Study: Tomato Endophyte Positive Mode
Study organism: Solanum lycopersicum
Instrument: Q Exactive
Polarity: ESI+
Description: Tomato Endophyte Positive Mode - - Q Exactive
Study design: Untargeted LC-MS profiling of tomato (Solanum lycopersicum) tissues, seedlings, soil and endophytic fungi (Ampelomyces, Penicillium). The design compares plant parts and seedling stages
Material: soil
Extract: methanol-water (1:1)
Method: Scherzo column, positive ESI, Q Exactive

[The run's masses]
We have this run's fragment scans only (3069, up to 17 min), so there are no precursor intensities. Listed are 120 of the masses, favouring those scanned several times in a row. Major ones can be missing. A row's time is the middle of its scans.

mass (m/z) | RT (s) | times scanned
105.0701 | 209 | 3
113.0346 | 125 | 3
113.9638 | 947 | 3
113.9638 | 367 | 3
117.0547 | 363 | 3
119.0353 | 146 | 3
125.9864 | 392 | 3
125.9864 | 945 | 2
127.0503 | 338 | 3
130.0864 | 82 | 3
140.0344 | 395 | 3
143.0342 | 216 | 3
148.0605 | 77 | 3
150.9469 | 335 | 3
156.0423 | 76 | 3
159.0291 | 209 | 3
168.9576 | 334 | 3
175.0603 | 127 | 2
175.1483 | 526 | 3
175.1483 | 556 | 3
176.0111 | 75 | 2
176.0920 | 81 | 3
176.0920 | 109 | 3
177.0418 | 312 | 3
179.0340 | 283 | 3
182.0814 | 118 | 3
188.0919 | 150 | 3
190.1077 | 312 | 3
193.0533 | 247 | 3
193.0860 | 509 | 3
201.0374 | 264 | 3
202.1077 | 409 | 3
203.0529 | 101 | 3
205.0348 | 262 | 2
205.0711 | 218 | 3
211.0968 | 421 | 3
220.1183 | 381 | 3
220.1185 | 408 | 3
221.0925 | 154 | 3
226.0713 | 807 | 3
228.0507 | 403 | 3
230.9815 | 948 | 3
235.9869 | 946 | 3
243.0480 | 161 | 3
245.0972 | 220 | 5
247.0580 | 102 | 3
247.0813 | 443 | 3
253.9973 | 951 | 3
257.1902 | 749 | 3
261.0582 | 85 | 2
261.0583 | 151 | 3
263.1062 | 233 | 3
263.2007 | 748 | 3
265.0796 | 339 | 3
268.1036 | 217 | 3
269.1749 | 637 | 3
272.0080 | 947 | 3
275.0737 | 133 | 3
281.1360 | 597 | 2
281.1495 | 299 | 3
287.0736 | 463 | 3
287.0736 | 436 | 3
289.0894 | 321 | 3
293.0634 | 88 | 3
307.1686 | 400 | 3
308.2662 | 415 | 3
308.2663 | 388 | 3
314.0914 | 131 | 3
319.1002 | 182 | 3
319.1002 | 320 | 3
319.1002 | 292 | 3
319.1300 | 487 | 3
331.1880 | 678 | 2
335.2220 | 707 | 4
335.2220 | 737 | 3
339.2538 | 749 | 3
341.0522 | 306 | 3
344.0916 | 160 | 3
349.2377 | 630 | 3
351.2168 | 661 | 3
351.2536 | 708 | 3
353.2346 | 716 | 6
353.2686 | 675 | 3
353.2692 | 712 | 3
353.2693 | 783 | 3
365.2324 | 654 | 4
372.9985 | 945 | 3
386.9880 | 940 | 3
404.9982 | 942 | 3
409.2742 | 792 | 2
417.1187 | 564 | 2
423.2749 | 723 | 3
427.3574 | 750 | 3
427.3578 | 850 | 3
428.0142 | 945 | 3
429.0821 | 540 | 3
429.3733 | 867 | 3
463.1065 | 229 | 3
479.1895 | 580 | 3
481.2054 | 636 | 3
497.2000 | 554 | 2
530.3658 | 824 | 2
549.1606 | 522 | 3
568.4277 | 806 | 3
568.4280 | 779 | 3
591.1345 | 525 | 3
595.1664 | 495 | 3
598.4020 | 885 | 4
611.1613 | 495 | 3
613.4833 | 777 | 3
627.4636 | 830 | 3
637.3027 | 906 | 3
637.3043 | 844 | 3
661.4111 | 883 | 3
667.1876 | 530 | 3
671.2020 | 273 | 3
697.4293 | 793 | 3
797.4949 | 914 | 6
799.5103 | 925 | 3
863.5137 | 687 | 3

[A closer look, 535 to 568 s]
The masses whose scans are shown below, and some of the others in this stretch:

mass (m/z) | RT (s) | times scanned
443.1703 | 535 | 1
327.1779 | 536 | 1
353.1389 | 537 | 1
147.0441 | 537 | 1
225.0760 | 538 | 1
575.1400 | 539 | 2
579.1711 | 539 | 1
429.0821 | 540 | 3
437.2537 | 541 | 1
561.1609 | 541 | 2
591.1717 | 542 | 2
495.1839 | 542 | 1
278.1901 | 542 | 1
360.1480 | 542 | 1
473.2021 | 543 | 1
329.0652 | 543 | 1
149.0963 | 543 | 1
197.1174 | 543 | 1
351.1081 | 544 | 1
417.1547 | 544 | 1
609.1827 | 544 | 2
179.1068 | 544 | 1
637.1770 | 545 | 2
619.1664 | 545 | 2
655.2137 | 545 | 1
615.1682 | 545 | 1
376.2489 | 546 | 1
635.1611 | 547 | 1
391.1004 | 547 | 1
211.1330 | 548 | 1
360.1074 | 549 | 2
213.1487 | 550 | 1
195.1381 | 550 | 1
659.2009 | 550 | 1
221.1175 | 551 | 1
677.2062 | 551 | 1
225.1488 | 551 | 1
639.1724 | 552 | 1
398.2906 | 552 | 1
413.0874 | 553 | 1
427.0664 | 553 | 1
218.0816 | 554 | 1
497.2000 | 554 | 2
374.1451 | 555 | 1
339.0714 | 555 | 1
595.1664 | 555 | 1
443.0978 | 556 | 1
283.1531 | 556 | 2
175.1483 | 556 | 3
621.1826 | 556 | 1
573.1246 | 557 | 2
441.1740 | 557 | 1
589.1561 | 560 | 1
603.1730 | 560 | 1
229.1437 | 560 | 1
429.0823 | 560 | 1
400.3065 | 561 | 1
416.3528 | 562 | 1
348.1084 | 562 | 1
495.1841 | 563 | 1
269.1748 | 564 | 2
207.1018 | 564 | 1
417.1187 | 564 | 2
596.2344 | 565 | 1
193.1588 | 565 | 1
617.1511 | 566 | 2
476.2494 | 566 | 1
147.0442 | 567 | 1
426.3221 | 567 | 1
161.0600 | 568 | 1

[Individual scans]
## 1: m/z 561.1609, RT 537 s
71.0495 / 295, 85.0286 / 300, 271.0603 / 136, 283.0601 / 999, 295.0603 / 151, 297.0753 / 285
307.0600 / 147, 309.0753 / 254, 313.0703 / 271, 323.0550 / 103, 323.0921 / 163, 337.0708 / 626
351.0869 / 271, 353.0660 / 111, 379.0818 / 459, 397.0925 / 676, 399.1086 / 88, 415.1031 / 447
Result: [M+H]+ of C27H28O13; probably cassiaoccidentalin A, CC1OC(c2c(O)cc3oc(-c4ccc(O)cc4)cc(=O)c3c2O)C(OC2OC(C)C(O)C(O)C2O)C(=O)C1O or a near isomer. Estimated probability 0.89.
Annotated peaks: 415.1031: C21H19O9+ | 399.1086: C21H19O8+ | 397.0925: C21H17O8+ | 379.0818: C21H15O7+ | 353.0660: C19H13O7+ | 351.0869: C20H15O6+ | 337.0708: C19H13O6+ | 323.0921: C19H15O5+ | 323.0550: C18H11O6+ | 313.0703: C17H13O6+ | 309.0753: C18H13O5+ | 307.0600: C18H11O5+ | 297.0753: C17H13O5+ | 295.0603: C17H11O5+ | 283.0601: C16H11O5+ | 271.0603: C15H11O5+ | 85.0286: C4H5O2+ | 71.0495: C4H7O+
Ranked candidates for C27H28O13 [M+H]+: cassiaoccidentalin A, CC1OC(c2c(O)cc3oc(-c4ccc(O)cc4)cc(=O)c3c2O)C(OC2OC(C)C(O)C(O)C2O)C(=O)C1O (16%) | CC1OC(c2c(O)cc(O)c3c(=O)cc(-c4ccc(O)cc4)oc23)C(OC2OC(C)C(O)C(O)C2O)C(=O)C1O (4%) | something else (80%)

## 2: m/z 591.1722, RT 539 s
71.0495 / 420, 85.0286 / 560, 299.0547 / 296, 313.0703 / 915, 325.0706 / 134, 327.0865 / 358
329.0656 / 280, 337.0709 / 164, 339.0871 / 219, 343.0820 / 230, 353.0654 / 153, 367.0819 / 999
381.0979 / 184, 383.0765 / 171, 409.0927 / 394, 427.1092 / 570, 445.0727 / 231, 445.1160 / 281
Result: C28H31O14+; most likely C28H30O14 as [M+H]+. No structure assigned. Estimated probability 0.96. Likely class: Flavonoids.
Annotated peaks: 427.1092: C15H23O14+ | 409.0927: C22H17O8+ | 383.0765: C20H15O8+ | 381.0979: C21H17O7+ | 367.0819: C20H15O7+ | 353.0654: C19H13O7+ | 343.0820: C18H15O7+ | 339.0871: C19H15O6+ | 337.0709: C19H13O6+ | 329.0656: C17H13O7+ | 327.0865: C18H15O6+ | 325.0706: C18H13O6+ | 313.0703: C17H13O6+ | 299.0547: C16H11O6+ | 85.0286: C4H5O2+ | 71.0495: C4H7O+

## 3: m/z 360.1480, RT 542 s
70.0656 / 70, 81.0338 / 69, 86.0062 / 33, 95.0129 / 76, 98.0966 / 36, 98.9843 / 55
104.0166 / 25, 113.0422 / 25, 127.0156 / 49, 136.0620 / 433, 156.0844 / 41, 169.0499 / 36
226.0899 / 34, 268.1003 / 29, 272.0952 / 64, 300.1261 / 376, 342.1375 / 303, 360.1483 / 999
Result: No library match. Formula: undetermined. Precursor loses H2O to 342.1375, C2H4O2 to 300.1261. Low-mass fragments fit 136.0620 C5H6N5+, 98.0966 C6H12N+, 95.0129 C5H3O2+, 81.0338 C5H5O+, 70.0656 C4H8N+. Commonly read as 136.0620 (protonated adenine), 70.0656 (proline immonium), though other structures fit.

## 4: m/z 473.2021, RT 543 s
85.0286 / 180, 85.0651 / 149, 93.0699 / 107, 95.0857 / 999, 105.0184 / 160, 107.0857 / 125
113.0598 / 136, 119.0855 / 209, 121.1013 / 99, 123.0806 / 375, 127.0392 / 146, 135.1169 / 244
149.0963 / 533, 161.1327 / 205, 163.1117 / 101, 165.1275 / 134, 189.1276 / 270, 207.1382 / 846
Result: C22H33O11+; most likely C22H32O11 as [M+H]+. No structure assigned. Estimated probability 0.89.
Annotated peaks: 207.1382: C13H19O2+ | 189.1276: C13H17O+ | 165.1275: C11H17O+ | 163.1117: C11H15O+ | 161.1327: C12H17+ | 149.0963: C10H13O+ | 135.1169: C10H15+ | 127.0392: C6H7O3+ | 123.0806: C8H11O+ | 121.1013: C9H13+ | 119.0855: C9H11+ | 113.0598: C6H9O2+ | 107.0857: C8H11+ | 105.0184: C3H5O4+ | 95.0857: C7H11+ | 93.0699: C7H9+ | 85.0651: C5H9O+ | 85.0286: C4H5O2+

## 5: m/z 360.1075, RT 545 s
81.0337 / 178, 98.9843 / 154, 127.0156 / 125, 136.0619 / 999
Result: [M+H]+ of C12H18N5O6P; a weak lead is CCOP(=O)(O)OCC1OC(n2cnc3c(N)ncnc32)CC1O or something close to it. Estimated probability 0.51.
Annotated peaks: 136.0619: C5H6N5+ | 127.0156: C2H8O4P+ | 98.9843: H4O4P+ | 81.0337: C5H5O+
Ranked candidates for C12H18N5O6P [M+H]+: CCOP(=O)(O)OCC1OC(n2cnc3c(N)ncnc32)CC1O (23%) | CCOP(=O)(O)OC1CC(n2cnc3c(N)ncnc32)OC1CO (15%) | something else (62%)

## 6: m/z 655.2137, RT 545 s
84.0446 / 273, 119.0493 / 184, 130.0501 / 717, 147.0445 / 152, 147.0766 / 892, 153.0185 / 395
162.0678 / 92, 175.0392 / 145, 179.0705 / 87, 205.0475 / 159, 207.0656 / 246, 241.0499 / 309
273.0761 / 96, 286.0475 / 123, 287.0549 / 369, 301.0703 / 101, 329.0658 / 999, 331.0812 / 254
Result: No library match. Formula: undetermined. Low-mass fragments fit 147.0766 C5H11N2O3+, 130.0501 C5H8NO3+, 84.0446 C4H6NO+. Commonly read as 84.0446 (glutamate or glutamine fragment), though other structures fit.

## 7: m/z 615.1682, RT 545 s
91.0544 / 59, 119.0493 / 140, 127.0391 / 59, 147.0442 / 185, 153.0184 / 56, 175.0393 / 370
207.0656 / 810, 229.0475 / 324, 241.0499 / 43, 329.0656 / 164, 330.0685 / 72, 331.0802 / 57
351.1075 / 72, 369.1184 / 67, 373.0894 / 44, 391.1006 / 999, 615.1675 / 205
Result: [M+Na]+ of C28H32O14; a weak lead is Disinapoyl Hexoside, COc1cc(C=CC(=O)OC2OC(CO)C(O)C(O)C2OC(=O)C=Cc2cc(OC)c(O)c(OC)c2)cc(OC)c1O or something close to it. Estimated probability 0.65.
Annotated peaks: 615.1675: C28H32NaO14+ (precursor) | 391.1006: C17H20NaO9+ | 373.0894: C17H18NaO8+ | 369.1184: C17H21O9+ | 351.1075: C17H19O8+ | 329.0656: C17H13O7+ | 241.0499: C14H9O4+ | 229.0475: C11H10NaO4+ | 207.0656: C11H11O4+ | 175.0393: C10H7O3+ | 153.0184: C7H5O4+ | 147.0442: C9H7O2+ | 127.0391: C6H7O3+ | 119.0493: C8H7O+ | 91.0544: C7H7+

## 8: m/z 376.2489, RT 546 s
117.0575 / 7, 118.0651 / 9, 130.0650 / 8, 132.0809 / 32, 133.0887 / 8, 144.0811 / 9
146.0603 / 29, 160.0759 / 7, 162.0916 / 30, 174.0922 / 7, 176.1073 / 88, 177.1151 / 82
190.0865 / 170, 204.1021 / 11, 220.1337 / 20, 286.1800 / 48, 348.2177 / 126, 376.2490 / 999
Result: C22H34NO4+; most likely C22H33NO4 as [M+H]+. No structure assigned. This scan alone may not settle the call. Estimated probability 0.74.
Annotated peaks: 376.2490: C22H34NO4+ (precursor) | 348.2177: C20H30NO4+ | 286.1800: C18H24NO2+ | 220.1337: C13H18NO2+ | 204.1021: C12H14NO2+ | 190.0865: C11H12NO2+ | 176.1073: C11H14NO+ | 174.0922: C11H12NO+ | 162.0916: C10H12NO+ | 160.0759: C10H10NO+ | 146.0603: C9H8NO+ | 144.0811: C10H10N+ | 132.0809: C9H10N+ | 130.0650: C9H8N+ | 118.0651: C8H8N+

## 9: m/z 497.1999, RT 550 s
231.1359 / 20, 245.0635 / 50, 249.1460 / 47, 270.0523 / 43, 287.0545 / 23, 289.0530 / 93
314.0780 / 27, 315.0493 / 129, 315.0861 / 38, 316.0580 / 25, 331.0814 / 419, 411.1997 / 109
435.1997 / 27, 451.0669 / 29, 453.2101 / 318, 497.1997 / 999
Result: Best ion formula, uncertain: C22H34NaO11+. Estimated probability 0.51.
Annotated peaks: 497.1997: C22H34NaO11+ (precursor) | 453.2101: C21H34NaO9+ | 435.1997: C21H32NaO8+ | 411.1997: C19H32NaO8+ | 289.0530: C9H14NaO9+ | 270.0523: C15H10O5+• | 249.1460: C13H22NaO3+ | 245.0635: C8H14NaO7+ | 231.1359: C13H20NaO2+

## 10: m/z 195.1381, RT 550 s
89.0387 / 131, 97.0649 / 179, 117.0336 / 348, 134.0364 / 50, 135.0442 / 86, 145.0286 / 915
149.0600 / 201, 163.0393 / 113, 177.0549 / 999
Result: The ion is C12H19O2+. This ion alone may not settle the call. Much of the strong signal is not assigned to this ion.

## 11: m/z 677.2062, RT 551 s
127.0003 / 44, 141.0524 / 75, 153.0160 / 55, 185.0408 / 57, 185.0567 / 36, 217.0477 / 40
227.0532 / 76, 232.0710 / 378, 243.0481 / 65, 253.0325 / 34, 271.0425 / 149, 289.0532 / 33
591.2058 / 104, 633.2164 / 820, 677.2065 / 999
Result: C30H38NaO16+; most likely C30H38O16 as [M+Na]+. No structure assigned. Estimated probability 0.96.
Annotated peaks: 677.2065: C30H38NaO16+ (precursor) | 633.2164: C29H38NaO14+ | 591.2058: C27H36NaO13+ | 289.0532: C9H14NaO9+ | 271.0425: C9H12NaO8+ | 253.0325: C9H10NaO7+ | 243.0481: C8H12NaO7+ | 232.0710: C11H13NaO4+• | 227.0532: C8H12NaO6+ | 217.0477: C10H10NaO4+ | 185.0567: C10H10NaO2+ | 153.0160: C5H6NaO4+ | 141.0524: C5H10NaO3+ | 127.0003: C3H4NaO4+

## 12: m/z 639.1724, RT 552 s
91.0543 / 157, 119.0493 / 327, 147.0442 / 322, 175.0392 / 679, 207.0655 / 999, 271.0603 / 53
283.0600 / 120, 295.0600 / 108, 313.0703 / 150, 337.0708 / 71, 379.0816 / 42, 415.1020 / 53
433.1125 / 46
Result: C32H31O14+; most likely C32H30O14 as [M+H]+. No structure assigned. Estimated probability 1.00.
Annotated peaks: 433.1125: C21H21O10+ | 415.1020: C21H19O9+ | 379.0816: C21H15O7+ | 337.0708: C19H13O6+ | 313.0703: C17H13O6+ | 295.0600: C17H11O5+ | 283.0600: C16H11O5+ | 271.0603: C15H11O5+ | 207.0655: C11H11O4+ | 175.0392: C10H7O3+ | 147.0442: C9H7O2+ | 119.0493: C8H7O+ | 91.0543: C7H7+
Ranked candidates for C32H30O14 [M+H]+: COc1cc(C=CC(=O)OC2C(c3c(O)cc4oc(-c5ccc(O)cc5)cc(=O)c4c3O)OC(CO)C(O)C2O)cc(OC)c1O (44%) | COc1cc(C=CC(=O)Oc2cc3oc(-c4ccc(O)cc4)cc(=O)c3c(O)c2C2OC(CO)C(O)C(O)C2O)cc(OC)c1O (4%) | something else (52%)

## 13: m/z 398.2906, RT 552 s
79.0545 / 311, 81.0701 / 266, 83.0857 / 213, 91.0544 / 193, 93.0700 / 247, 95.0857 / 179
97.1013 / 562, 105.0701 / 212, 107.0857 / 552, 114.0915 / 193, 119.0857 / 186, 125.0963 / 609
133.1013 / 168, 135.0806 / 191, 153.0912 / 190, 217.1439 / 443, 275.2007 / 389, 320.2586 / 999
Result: Best ion formula, uncertain: C22H40NO5+. Estimated probability 0.63.
Annotated peaks: 320.2586: C20H34NO2+ | 217.1439: C11H21O4+ | 153.0912: C9H13O2+ | 135.0806: C9H11O+ | 133.1013: C10H13+ | 125.0963: C8H13O+ | 119.0857: C9H11+ | 114.0915: C6H12NO+ | 107.0857: C8H11+ | 105.0701: C8H9+ | 97.1013: C7H13+ | 95.0857: C7H11+ | 93.0700: C7H9+ | 91.0544: C7H7+ | 83.0857: C6H11+ | 81.0701: C6H9+ | 79.0545: C6H7+

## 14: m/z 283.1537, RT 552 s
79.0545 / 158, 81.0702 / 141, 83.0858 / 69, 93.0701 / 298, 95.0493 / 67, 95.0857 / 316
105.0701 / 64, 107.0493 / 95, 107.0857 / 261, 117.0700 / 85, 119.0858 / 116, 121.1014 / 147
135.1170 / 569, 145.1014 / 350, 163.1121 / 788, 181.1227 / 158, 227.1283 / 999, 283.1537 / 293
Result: C15H23O5+; most likely C15H22O5 as [M+H]+. No structure assigned. Estimated probability 0.81.
Annotated peaks: 283.1537: C15H23O5+ (precursor) | 227.1283: C12H19O4+ | 181.1227: C11H17O2+ | 163.1121: C11H15O+ | 145.1014: C11H13+ | 135.1170: C10H15+ | 121.1014: C9H13+ | 119.0858: C9H11+ | 117.0700: C9H9+ | 107.0857: C8H11+ | 107.0493: C7H7O+ | 105.0701: C8H9+ | 95.0857: C7H11+ | 95.0493: C6H7O+ | 93.0701: C7H9+ | 83.0858: C6H11+ | 81.0702: C6H9+ | 79.0545: C6H7+

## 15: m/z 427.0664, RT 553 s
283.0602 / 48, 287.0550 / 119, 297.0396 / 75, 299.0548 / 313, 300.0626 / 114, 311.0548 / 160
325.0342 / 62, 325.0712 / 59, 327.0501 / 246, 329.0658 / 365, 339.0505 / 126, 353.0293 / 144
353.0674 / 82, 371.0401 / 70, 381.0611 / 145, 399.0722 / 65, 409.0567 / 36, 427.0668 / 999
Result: The ion is C21H15O10+. Estimated probability 1.00.
Annotated peaks: 427.0668: C21H15O10+ (precursor) | 409.0567: C21H13O9+ | 399.0722: C20H15O9+ | 381.0611: C20H13O8+ | 371.0401: C18H11O9+ | 353.0674: C19H13O7+ | 339.0505: C18H11O7+ | 329.0658: C17H13O7+ | 327.0501: C17H11O7+ | 325.0712: C18H13O6+ | 325.0342: C17H9O7+ | 311.0548: C17H11O6+ | 300.0626: C16H12O6+• | 299.0548: C16H11O6+ | 297.0396: C16H9O6+ | 287.0550: C15H11O6+ | 283.0602: C16H11O5+

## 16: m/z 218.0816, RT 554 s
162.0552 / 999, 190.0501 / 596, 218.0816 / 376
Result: C12H12NO3+; most likely C12H11NO3 as [M+H]+. No structure assigned. Estimated probability 0.99.
Annotated peaks: 218.0816: C12H12NO3+ (precursor) | 190.0501: C10H8NO3+ | 162.0552: C9H8NO2+
Ranked candidates for C12H11NO3 [M+H]+: ethyl 4-oxo-1H-quinoline-2-carboxylate, CCOC(=O)c1cc(=O)c2ccccc2[nH]1 (13%) | something else (87%)

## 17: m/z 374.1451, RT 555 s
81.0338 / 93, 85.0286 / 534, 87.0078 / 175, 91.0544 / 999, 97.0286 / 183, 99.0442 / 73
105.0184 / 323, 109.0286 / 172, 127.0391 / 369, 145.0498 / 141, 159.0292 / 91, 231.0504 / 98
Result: [M+NH4]+ of C16H20O9; a weak lead is O=C(O)CC(=O)OCC1OC(OCc2ccccc2)C(O)C(O)C1O or something close to it. Estimated probability 0.56.
Annotated peaks: 231.0504: C9H11O7+ | 159.0292: C6H7O5+ | 145.0498: C6H9O4+ | 127.0391: C6H7O3+ | 109.0286: C6H5O2+ | 105.0184: C3H5O4+ | 99.0442: C5H7O2+ | 97.0286: C5H5O2+ | 91.0544: C7H7+ | 87.0078: C3H3O3+ | 85.0286: C4H5O2+ | 81.0338: C5H5O+

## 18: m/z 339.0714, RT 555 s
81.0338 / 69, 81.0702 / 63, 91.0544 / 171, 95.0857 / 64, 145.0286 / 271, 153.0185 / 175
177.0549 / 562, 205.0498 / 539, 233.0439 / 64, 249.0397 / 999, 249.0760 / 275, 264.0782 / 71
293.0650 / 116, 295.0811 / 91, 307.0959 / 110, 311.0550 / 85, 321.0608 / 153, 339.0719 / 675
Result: C15H15O9+; most likely C15H14O9 as [M+H]+. No structure assigned. Estimated probability 0.94.
Annotated peaks: 339.0719: C15H15O9+ (precursor) | 321.0608: C15H13O8+ | 295.0811: C14H15O7+ | 293.0650: C14H13O7+ | 249.0760: C13H13O5+ | 249.0397: C12H9O6+ | 233.0439: C12H9O5+ | 205.0498: C11H9O4+ | 177.0549: C10H9O3+ | 153.0185: C7H5O4+ | 145.0286: C9H5O2+ | 95.0857: C7H11+ | 91.0544: C7H7+ | 81.0702: C6H9+ | 81.0338: C5H5O+

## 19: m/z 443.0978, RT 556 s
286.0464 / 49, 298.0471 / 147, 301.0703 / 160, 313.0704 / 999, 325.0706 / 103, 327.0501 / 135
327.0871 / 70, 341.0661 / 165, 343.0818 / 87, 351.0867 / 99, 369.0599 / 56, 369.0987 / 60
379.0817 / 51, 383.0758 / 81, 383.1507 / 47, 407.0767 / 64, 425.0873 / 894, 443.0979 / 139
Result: The ion is C22H19O10+. Estimated probability 1.00. Likely class: Flavonoids.
Annotated peaks: 443.0979: C22H19O10+ (precursor) | 425.0873: C22H17O9+ | 407.0767: C22H15O8+ | 383.0758: C20H15O8+ | 379.0817: C21H15O7+ | 369.0987: C20H17O7+ | 369.0599: C19H13O8+ | 351.0867: C20H15O6+ | 343.0818: C18H15O7+ | 341.0661: C18H13O7+ | 327.0871: C18H15O6+ | 327.0501: C17H11O7+ | 325.0706: C18H13O6+ | 313.0704: C17H13O6+ | 301.0703: C16H13O6+ | 298.0471: C16H10O6+•

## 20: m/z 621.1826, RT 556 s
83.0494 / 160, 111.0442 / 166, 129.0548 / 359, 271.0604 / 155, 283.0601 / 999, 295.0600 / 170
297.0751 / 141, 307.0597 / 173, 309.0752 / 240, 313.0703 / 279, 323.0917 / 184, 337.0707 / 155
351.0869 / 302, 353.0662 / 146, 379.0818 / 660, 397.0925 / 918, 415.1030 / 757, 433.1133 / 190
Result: Level 3: related to the [M+H]+ ion of Isovitexin 2''-O-arabinoside, O=c1cc(-c2ccc(O)cc2)oc2cc(O)c(C3OC(CO)C(O)C(O)C3OC3OCC(O)C(O)C3O)c(O)c12, with +C3H4O (+56.0262 Da). Formula C29H32O15, [M+H]+. The formula is firmer than the structure.
Annotated peaks: 433.1133: C21H21O10+ | 415.1030: C21H19O9+ | 397.0925: C21H17O8+ | 379.0818: C21H15O7+ | 351.0869: C20H15O6+ | 337.0707: C19H13O6+ | 323.0917: C19H15O5+ | 313.0703: C17H13O6+ | 309.0752: C18H13O5+ | 307.0597: C18H11O5+ | 297.0751: C17H13O5+ | 295.0600: C17H11O5+ | 283.0601: C16H11O5+ | 271.0604: C15H11O5+ | 129.0548: C6H9O3+

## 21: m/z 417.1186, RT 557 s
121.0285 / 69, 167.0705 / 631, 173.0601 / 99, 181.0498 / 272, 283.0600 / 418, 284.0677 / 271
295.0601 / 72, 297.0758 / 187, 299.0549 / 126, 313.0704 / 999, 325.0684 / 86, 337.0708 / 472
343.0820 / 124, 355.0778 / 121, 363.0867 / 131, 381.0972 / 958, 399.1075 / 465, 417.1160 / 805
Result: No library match. Candidate ion formulas, none certain: C21H21O9+ 0.86. If C21H21O9+: fragment formulas: 399.1075 C21H19O8+, 381.0972 C21H17O7+, 363.0867 C21H15O6+, 343.0820 C18H15O7+, 337.0708 C19H13O6+, 313.0704 C17H13O6+, 299.0549 C16H11O6+, 297.0758 C17H13O5+, 295.0601 C17H11O5+, 283.0600 C16H11O5+, 181.0498 C9H9O4+, 173.0601 C11H9O2+, 167.0705 C9H11O3+, 121.0285 C7H5O2+. Precursor loses H2O to 399.1075, 2 H2O to 381.0972, 3 H2O to 363.0867.

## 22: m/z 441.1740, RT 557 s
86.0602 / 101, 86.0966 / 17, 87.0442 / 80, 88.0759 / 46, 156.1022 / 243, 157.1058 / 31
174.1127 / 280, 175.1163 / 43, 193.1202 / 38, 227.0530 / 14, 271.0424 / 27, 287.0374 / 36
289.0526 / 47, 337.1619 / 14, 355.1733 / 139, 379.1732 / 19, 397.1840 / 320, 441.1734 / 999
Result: The ion is C19H30NaO10+. This scan alone may not settle the call.

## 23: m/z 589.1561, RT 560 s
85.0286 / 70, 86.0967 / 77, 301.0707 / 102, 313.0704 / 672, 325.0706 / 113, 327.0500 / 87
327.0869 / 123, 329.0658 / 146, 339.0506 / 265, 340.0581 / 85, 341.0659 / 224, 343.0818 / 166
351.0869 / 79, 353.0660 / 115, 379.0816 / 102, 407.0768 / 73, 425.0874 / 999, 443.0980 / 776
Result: C28H29O14+; most likely C28H28O14 as [M+H]+. No structure assigned. Estimated probability 0.75. Likely class: Flavonoids.
Annotated peaks: 443.0980: C22H19O10+ | 425.0874: C22H17O9+ | 407.0768: C22H15O8+ | 379.0816: C21H15O7+ | 353.0660: C19H13O7+ | 351.0869: C20H15O6+ | 343.0818: C18H15O7+ | 341.0659: C18H13O7+ | 339.0506: C18H11O7+ | 329.0658: C17H13O7+ | 327.0869: C18H15O6+ | 327.0500: C17H11O7+ | 325.0706: C18H13O6+ | 313.0704: C17H13O6+ | 301.0707: C16H13O6+ | 85.0286: C4H5O2+

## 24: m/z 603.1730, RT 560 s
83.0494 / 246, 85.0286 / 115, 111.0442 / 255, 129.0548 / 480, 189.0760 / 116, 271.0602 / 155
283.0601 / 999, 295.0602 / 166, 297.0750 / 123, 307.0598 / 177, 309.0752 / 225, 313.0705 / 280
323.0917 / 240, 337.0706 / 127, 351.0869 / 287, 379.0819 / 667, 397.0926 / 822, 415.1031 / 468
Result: Appears at about the same time as scan 20, and the two masses fit one molecule, C29H32O15, as [M+H]+ there and [M+H-H2O]+ here. So this ion is probably C29H31O14+.
Annotated peaks: 415.1031: C21H19O9+ | 397.0926: C21H17O8+ | 379.0819: C21H15O7+ | 351.0869: C20H15O6+ | 337.0706: C19H13O6+ | 323.0917: C19H15O5+ | 313.0705: C17H13O6+ | 309.0752: C18H13O5+ | 307.0598: C18H11O5+ | 297.0750: C17H13O5+ | 295.0602: C17H11O5+ | 283.0601: C16H11O5+ | 271.0602: C15H11O5+ | 189.0760: C8H13O5+ | 129.0548: C6H9O3+ | 111.0442: C6H7O2+ | 85.0286: C4H5O2+ | 83.0494: C5H7O+

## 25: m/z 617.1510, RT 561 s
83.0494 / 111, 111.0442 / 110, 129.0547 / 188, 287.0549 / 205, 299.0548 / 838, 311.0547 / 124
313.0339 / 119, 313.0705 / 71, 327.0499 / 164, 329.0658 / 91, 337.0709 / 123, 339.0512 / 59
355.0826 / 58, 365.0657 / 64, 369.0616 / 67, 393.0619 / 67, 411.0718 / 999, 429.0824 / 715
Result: C29H29O15+; most likely C29H28O15 as [M+H]+. No structure assigned. Estimated probability 0.96.
Annotated peaks: 429.0824: C21H17O10+ | 411.0718: C21H15O9+ | 393.0619: C21H13O8+ | 369.0616: C19H13O8+ | 365.0657: C20H13O7+ | 355.0826: C19H15O7+ | 339.0512: C18H11O7+ | 337.0709: C19H13O6+ | 329.0658: C17H13O7+ | 327.0499: C17H11O7+ | 313.0705: C17H13O6+ | 313.0339: C16H9O7+ | 311.0547: C17H11O6+ | 299.0548: C16H11O6+ | 287.0549: C15H11O6+ | 129.0547: C6H9O3+ | 111.0442: C6H7O2+ | 83.0494: C5H7O+

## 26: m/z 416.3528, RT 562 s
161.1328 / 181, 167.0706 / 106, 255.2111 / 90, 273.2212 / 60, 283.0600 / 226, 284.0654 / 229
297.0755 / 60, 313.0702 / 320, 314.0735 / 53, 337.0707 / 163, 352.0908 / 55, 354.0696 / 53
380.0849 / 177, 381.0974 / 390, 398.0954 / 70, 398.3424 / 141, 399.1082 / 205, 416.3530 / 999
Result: The ion is C27H46NO2+. Much of the strong signal is not assigned to this ion.

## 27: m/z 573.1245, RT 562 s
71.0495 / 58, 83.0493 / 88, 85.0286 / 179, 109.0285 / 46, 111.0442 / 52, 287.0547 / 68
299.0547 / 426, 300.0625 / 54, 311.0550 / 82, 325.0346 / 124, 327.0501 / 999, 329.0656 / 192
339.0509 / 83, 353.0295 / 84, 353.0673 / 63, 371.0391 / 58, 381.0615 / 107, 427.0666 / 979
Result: C27H25O14+; most likely C27H24O14 as [M+H]+. No structure assigned. Estimated probability 0.94.
Annotated peaks: 427.0666: C21H15O10+ | 381.0615: C20H13O8+ | 371.0391: C18H11O9+ | 353.0673: C19H13O7+ | 339.0509: C18H11O7+ | 329.0656: C17H13O7+ | 327.0501: C17H11O7+ | 325.0346: C17H9O7+ | 311.0550: C17H11O6+ | 299.0547: C16H11O6+ | 287.0547: C15H11O6+ | 111.0442: C6H7O2+ | 109.0285: C6H5O2+ | 85.0286: C4H5O2+ | 83.0493: C5H7O+ | 71.0495: C4H7O+

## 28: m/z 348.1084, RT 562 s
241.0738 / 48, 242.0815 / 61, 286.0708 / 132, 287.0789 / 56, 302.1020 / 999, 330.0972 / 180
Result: C17H18NO7+ fits the precursor's mass; [M+H]+ of C17H17NO7. Structure not assigned.
Annotated peaks: 330.0972: C17H16NO6+ | 302.1020: C16H16NO5+ | 286.0708: C15H12NO5+ | 242.0815: C14H12NO3+

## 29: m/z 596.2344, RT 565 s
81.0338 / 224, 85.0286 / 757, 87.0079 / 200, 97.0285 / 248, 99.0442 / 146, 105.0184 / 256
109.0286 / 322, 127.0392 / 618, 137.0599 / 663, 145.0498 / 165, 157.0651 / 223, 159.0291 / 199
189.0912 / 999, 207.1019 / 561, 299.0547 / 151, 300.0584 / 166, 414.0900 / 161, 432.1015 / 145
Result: C28H38NO13+; most likely C28H34O13 as [M+NH4]+. No structure assigned. Estimated probability 0.80.
Annotated peaks: 299.0547: C16H11O6+ | 207.1019: C12H15O3+ | 189.0912: C12H13O2+ | 159.0291: C6H7O5+ | 157.0651: C11H9O+ | 145.0498: C6H9O4+ | 137.0599: C8H9O2+ | 127.0392: C6H7O3+ | 109.0286: C6H5O2+ | 105.0184: C3H5O4+ | 99.0442: C5H7O2+ | 97.0285: C5H5O2+ | 87.0079: C3H3O3+ | 85.0286: C4H5O2+ | 81.0338: C5H5O+

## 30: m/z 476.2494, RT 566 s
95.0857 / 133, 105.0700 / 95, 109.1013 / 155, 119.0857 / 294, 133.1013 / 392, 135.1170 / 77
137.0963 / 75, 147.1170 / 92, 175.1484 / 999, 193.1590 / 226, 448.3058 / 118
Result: C22H38NO10+; most likely C22H34O10 as [M+NH4]+. No structure assigned. Estimated probability 0.95.
Annotated peaks: 193.1590: C13H21O+ | 175.1484: C13H19+ | 147.1170: C11H15+ | 137.0963: C9H13O+ | 135.1170: C10H15+ | 133.1013: C10H13+ | 119.0857: C9H11+ | 109.1013: C8H13+ | 105.0700: C8H9+ | 95.0857: C7H11+
Ranked candidates for C22H34O10 [M+NH4]+: CC1=CC(=O)CC(C)(C)C1CCC(C)OC1OC(COC(=O)CC(=O)O)C(O)C(O)C1O (26%) | something else (74%)

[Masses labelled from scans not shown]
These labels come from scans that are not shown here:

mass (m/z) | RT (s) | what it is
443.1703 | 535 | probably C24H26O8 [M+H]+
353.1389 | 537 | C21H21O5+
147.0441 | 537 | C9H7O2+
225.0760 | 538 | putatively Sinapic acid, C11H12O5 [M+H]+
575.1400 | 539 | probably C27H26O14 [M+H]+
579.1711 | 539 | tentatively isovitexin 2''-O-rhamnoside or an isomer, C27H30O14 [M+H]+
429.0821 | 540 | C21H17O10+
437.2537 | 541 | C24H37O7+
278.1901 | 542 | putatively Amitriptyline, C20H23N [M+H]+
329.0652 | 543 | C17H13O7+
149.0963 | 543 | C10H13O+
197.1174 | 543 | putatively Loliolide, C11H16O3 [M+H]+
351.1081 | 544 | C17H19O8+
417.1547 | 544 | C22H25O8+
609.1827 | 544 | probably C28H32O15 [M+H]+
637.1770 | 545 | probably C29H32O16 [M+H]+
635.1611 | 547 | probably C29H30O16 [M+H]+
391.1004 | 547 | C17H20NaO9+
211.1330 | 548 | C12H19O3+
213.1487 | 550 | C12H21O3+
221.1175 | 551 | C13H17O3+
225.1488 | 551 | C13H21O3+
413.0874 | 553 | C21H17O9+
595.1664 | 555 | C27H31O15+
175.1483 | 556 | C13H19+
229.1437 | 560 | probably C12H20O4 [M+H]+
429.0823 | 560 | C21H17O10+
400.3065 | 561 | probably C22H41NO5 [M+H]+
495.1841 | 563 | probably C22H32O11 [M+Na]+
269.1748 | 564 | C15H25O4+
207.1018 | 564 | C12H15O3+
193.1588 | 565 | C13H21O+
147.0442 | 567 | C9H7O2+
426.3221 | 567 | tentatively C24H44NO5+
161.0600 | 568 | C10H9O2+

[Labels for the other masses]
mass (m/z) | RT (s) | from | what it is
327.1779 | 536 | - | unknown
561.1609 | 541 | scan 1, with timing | likely cassiaoccidentalin A or an isomer, C27H28O13 [M+H]+, though it may just be [M+H-H2O]+ of the molecule that gives 579.1711 (tentatively isovitexin 2''-O-rhamnoside or an isomer)
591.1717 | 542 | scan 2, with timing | probably [M+H-H2O]+ of the molecule that gives 609.1827 (C28H32O15)
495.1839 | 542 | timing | probably [M+Na]+ of the molecule that gives 473.2021 (C22H32O11)
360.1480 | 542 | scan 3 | unknown
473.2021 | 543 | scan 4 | probably C22H32O11 [M+H]+
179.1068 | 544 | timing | probably [M+H-H2O]+ of the molecule that gives 197.1174 (putatively Loliolide)
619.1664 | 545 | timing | probably [M+H-H2O]+ of the molecule that gives 637.1770 (C29H32O16)
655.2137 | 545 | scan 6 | unknown
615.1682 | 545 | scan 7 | tentatively Disinapoyl Hexoside or an isomer, C28H32O14 [M+Na]+
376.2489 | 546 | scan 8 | probably C22H33NO4 [M+H]+
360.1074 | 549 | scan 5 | tentatively CCOP(=O)(O)OCC1OC(n2cnc3c(N)ncnc32)CC1O or an isomer, C12H18N5O6P [M+H]+
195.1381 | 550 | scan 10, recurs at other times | probably C12H19O2+ (the spectrum may be mixed) (perhaps background, or a peak's tail)
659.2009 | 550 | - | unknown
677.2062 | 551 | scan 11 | probably C30H38O16 [M+Na]+
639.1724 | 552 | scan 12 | probably C32H30O14 [M+H]+
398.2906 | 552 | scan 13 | tentatively C22H40NO5+
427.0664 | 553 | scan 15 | C21H15O10+
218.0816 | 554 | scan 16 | probably C12H11NO3 [M+H]+
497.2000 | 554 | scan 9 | tentatively C22H34NaO11+
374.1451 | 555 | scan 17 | tentatively O=C(O)CC(=O)OCC1OC(OCc2ccccc2)C(O)C(O)C1O or an isomer, C16H20O9 [M+NH4]+
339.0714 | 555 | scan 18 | probably C15H14O9 [M+H]+
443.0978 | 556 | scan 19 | C22H19O10+
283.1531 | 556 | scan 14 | probably C15H22O5 [M+H]+
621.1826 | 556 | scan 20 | probably C29H32O15 [M+H]+
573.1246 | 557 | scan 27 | probably C27H24O14 [M+H]+
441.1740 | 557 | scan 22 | probably C19H30NaO10+
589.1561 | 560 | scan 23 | probably C28H28O14 [M+H]+
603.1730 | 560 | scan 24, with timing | probably [M+H-H2O]+ of the molecule that gives 621.1826 (C29H32O15)
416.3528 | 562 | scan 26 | probably C27H46NO2+ (the spectrum may be mixed)
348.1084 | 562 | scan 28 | probably C17H17NO7 [M+H]+
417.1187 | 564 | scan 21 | unknown
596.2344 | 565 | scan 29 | probably C28H34O13 [M+NH4]+
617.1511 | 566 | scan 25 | probably C29H28O15 [M+H]+
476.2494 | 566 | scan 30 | probably C22H34O10 [M+NH4]+

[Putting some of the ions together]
- At 543 s, 2 masses probably come from one molecule, C22H32O11: 473.2021 [M+H]+ and 495.1839 [M+Na]+.
- At 543 s, 2 masses probably come from one molecule, putatively Loliolide (C11H16O3): 197.1174 [M+H]+ and 179.1068 [M+H-H2O]+.
- At 544 s, 2 masses probably come from one molecule, C28H32O15: 609.1827 [M+H]+ and 591.1717 [M+H-H2O]+.
- At 545 s, 2 masses probably come from one molecule, C29H32O16: 637.1770 [M+H]+ and 619.1664 [M+H-H2O]+.
- At 556 s, 2 masses probably come from one molecule, C29H32O15: 621.1826 [M+H]+ and 603.1730 [M+H-H2O]+.